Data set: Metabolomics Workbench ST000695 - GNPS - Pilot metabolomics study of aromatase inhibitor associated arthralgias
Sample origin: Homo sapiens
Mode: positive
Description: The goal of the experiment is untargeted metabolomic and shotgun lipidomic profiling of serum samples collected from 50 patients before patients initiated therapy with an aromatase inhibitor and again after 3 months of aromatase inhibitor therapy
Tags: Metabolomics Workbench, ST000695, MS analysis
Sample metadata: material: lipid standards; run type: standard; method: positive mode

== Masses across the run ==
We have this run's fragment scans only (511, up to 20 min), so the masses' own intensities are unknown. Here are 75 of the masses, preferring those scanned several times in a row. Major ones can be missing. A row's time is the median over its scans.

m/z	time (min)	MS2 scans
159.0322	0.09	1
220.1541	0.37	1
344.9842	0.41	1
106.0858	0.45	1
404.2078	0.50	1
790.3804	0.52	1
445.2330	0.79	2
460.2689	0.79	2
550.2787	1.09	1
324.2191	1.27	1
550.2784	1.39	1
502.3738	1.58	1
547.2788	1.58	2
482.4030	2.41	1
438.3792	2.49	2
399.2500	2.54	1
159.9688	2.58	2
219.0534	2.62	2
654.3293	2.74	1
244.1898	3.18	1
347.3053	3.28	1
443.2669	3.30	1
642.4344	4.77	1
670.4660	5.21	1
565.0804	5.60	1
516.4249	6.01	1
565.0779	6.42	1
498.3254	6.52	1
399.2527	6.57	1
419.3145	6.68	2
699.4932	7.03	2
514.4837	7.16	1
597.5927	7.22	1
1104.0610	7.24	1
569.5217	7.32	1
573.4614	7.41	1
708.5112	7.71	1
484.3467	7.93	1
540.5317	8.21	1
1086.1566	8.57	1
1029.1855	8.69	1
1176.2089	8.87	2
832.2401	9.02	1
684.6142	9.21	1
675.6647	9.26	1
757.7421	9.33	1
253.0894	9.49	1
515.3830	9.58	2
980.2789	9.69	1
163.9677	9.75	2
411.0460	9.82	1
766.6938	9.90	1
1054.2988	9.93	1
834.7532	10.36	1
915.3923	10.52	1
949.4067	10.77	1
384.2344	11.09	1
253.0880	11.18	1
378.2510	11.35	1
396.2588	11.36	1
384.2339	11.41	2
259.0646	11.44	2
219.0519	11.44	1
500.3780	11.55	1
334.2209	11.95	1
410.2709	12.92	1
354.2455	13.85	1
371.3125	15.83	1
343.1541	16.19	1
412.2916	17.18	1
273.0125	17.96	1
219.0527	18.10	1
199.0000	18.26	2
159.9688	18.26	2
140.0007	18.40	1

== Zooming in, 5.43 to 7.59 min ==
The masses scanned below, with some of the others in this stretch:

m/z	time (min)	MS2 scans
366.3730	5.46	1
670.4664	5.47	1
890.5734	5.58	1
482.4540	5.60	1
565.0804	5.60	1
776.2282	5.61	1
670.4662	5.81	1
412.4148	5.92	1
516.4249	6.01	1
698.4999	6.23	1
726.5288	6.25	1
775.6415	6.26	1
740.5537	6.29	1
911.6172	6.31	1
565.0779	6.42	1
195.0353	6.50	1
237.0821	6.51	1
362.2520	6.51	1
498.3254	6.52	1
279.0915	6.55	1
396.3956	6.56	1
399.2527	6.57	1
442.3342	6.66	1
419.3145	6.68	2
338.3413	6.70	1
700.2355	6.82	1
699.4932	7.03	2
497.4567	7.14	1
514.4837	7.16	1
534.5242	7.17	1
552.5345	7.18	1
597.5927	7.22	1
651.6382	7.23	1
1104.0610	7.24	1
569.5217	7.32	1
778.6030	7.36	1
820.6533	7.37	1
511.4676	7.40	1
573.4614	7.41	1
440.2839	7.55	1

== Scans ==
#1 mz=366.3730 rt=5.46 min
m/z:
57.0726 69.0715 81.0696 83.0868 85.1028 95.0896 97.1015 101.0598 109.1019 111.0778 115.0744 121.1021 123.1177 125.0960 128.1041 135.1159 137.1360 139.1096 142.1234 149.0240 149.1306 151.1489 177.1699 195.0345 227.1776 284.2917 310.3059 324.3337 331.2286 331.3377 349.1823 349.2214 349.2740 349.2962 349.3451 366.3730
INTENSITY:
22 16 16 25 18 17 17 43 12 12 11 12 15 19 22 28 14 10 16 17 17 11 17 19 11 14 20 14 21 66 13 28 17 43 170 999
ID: Ion formula probably C24H48NO+.

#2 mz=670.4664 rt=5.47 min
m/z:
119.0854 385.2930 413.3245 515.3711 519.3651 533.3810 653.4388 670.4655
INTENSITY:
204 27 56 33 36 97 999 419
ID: C40H64NO7+; most likely C40H60O7 as [M+NH4]+. No structure assigned.
Peak formulas, by exact mass:
670.4655 C40H64NO7+ (precursor)
653.4388 C40H61O7+ (loss of NH3)
533.3810 C32H53O6+
413.3245 C24H45O5+
119.0854 C9H11+

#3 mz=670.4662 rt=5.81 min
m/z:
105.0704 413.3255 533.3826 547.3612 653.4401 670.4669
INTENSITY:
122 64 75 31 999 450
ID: Tentatively CCCCCCCCCCCCCCCCCC(=O)OCC(O)C1OC(c2ccc(C)cc2)OC2COC(c3ccc(C)cc3)OC21 or a related isomer (C40H60O7, [M+NH4]+).
Peak formulas, by exact mass:
670.4669 C40H64NO7+ (precursor)
653.4401 C40H61O7+ (loss of NH3)
533.3826 C32H53O6+
413.3255 C24H45O5+
105.0704 C8H9+

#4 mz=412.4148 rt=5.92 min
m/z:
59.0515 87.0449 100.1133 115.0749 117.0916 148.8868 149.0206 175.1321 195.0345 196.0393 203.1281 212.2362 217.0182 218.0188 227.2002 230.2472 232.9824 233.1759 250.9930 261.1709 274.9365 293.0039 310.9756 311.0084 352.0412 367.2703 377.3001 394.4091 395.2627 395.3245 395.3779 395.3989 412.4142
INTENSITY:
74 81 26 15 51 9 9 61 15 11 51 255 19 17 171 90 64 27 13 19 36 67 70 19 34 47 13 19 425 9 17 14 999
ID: Ion formula probably C26H54NO2+.

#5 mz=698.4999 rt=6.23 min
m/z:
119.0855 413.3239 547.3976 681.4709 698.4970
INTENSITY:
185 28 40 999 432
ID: Ion formula probably C42H68NO7+.
Possible structures for C42H64O7 [M+NH4]+ (probability):
CCCCCCCCCCCCCCCCCC(=O)OCC(O)C1OC(c2ccc(C)c(C)c2)OC2COC(c3ccc(C)c(C)c3)OC21: 0.14
none of these: 0.86
Peak formulas, by exact mass:
698.4970 C42H68NO7+ (precursor)
681.4709 C42H65O7+ (loss of NH3)
119.0855 C9H11+

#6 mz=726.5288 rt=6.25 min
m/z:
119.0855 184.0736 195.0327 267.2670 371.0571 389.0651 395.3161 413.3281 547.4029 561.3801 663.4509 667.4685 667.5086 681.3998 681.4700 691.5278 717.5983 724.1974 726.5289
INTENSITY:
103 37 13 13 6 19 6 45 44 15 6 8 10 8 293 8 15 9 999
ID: Mass differences fit C2H7N to 681.4700. By mass alone: 119.0855 C9H11+. Formula: undetermined. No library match.

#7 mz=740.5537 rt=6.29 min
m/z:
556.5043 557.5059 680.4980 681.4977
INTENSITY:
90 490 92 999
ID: Ion formula probably C49H75NO2P+.

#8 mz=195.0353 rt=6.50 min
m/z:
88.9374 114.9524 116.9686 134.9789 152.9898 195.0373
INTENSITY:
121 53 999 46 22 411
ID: Reads as inorganic or metal-containing ion.

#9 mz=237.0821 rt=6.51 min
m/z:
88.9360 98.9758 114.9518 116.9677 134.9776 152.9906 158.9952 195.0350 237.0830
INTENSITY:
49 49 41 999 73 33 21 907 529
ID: Reads as inorganic or metal-containing ion.

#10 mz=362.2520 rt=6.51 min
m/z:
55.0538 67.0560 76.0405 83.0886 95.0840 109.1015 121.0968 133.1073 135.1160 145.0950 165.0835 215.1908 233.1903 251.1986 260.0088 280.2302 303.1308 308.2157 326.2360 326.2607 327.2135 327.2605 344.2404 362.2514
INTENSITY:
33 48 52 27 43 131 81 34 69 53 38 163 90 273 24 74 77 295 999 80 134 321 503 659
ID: Ion formula probably C18H36NO6+. This scan alone may not settle the call.

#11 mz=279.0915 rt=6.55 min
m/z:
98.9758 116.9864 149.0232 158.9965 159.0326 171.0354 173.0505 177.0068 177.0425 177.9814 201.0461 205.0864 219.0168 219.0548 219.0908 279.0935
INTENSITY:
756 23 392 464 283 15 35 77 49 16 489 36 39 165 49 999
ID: Reads as metal adduct ion.

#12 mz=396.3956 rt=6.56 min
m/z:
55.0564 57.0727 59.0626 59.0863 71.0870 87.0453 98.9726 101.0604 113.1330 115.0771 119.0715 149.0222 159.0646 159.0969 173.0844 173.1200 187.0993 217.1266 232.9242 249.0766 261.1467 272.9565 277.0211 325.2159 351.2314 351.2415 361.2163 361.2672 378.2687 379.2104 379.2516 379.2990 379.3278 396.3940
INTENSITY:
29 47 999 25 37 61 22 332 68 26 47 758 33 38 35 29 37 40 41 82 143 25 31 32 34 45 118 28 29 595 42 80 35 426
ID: By mass alone: 113.1330 C8H17+, 101.0604 C5H9O2+. Formula: undetermined. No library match.

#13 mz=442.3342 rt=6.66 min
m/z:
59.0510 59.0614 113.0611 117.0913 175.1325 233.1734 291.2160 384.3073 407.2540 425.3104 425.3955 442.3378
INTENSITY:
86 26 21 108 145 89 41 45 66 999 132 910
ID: Tentative formulas, best first: C25H48NO3S+, score 0.54. Under C25H48NO3S+: fragments: 425.3104 C25H45O3S+, 175.1325 C9H19O3+, 117.0913 C6H13O2+. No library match.

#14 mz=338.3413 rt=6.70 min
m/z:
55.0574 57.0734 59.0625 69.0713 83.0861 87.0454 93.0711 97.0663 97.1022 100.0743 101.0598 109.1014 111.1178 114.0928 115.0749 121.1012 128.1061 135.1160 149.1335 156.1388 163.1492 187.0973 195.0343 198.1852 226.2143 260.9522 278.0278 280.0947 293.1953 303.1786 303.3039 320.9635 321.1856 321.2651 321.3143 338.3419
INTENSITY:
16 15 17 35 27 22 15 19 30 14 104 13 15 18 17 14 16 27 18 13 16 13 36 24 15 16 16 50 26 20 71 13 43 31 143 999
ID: Likely the lipid FA 22:1 amide (C22H43NO, [M+H]+).

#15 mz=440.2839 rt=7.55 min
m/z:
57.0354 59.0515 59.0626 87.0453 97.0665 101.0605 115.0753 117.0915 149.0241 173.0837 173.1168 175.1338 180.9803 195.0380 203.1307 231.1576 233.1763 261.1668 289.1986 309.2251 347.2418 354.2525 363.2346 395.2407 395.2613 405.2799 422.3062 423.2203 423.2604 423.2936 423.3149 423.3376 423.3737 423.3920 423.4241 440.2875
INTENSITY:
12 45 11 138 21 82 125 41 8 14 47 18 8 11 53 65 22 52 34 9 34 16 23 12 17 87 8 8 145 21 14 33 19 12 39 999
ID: Mass differences fit CH3NO to 395.2613. By mass alone: 117.0915 C6H13O2+, 101.0605 C5H9O2+. Formula: undetermined. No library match.

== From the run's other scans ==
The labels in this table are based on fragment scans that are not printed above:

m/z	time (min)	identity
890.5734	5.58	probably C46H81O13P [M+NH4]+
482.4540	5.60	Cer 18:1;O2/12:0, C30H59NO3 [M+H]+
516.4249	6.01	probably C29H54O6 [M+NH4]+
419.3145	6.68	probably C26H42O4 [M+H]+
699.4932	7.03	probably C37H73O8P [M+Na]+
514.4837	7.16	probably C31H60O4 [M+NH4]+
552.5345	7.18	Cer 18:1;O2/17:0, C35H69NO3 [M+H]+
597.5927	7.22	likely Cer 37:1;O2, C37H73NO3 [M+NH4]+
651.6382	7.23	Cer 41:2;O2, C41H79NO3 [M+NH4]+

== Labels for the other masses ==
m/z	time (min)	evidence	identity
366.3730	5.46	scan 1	tentatively C24H48NO+
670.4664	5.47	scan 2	probably C40H60O7 [M+NH4]+
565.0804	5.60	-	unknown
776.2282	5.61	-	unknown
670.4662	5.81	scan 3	tentatively CCCCCCCCCCCCCCCCCC(=O)OCC(O)C1OC(c2ccc(C)cc2)OC2COC(c3ccc(C)cc3)OC21 or an isomer, C40H60O7 [M+NH4]+, usually a lab contaminant
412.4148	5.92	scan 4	tentatively C26H54NO2+
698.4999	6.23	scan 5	tentatively C42H68NO7+
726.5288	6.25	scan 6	unknown
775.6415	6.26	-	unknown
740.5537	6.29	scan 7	tentatively C49H75NO2P+
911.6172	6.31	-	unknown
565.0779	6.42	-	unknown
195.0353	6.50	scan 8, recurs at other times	probably an inorganic or metal-containing ion (perhaps background, or a peak's tail)
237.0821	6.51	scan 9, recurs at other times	probably an inorganic or metal-containing ion (perhaps background, or a peak's tail)
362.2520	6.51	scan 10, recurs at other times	tentatively C18H36NO6+ (perhaps background, or a peak's tail)
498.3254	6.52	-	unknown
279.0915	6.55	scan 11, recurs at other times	probably a metal adduct ion (perhaps background, or a peak's tail)
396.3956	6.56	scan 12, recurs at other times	unknown (perhaps background, or a peak's tail)
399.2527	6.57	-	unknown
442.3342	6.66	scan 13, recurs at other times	unknown (perhaps background, or a peak's tail)
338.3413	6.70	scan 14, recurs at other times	likely FA 22:1 amide, C22H43NO [M+H]+, usually a lab contaminant (perhaps background, or a peak's tail)
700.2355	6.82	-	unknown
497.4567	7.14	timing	probably [M+H]+ of the molecule that gives 514.4837 (C31H60O4)
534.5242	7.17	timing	probably [M+H-H2O]+ of the molecule that gives 552.5345 (Cer 18:1;O2/17:0)
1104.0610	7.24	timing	probably [2M+H]+ of the molecule that gives 552.5345 (Cer 18:1;O2/17:0)
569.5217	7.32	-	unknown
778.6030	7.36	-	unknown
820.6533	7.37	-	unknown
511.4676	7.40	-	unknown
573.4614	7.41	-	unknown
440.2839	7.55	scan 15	unknown

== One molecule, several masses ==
- At 7.16 min, 2 masses probably come from one molecule, C31H60O4: 514.4837 [M+NH4]+ and 497.4567 [M+H]+.
- At 7.18 min, 3 masses probably come from one molecule, Cer 18:1;O2/17:0 (C35H69NO3): 552.5345 [M+H]+, 534.5242 [M+H-H2O]+ and 1104.0610 [2M+H]+.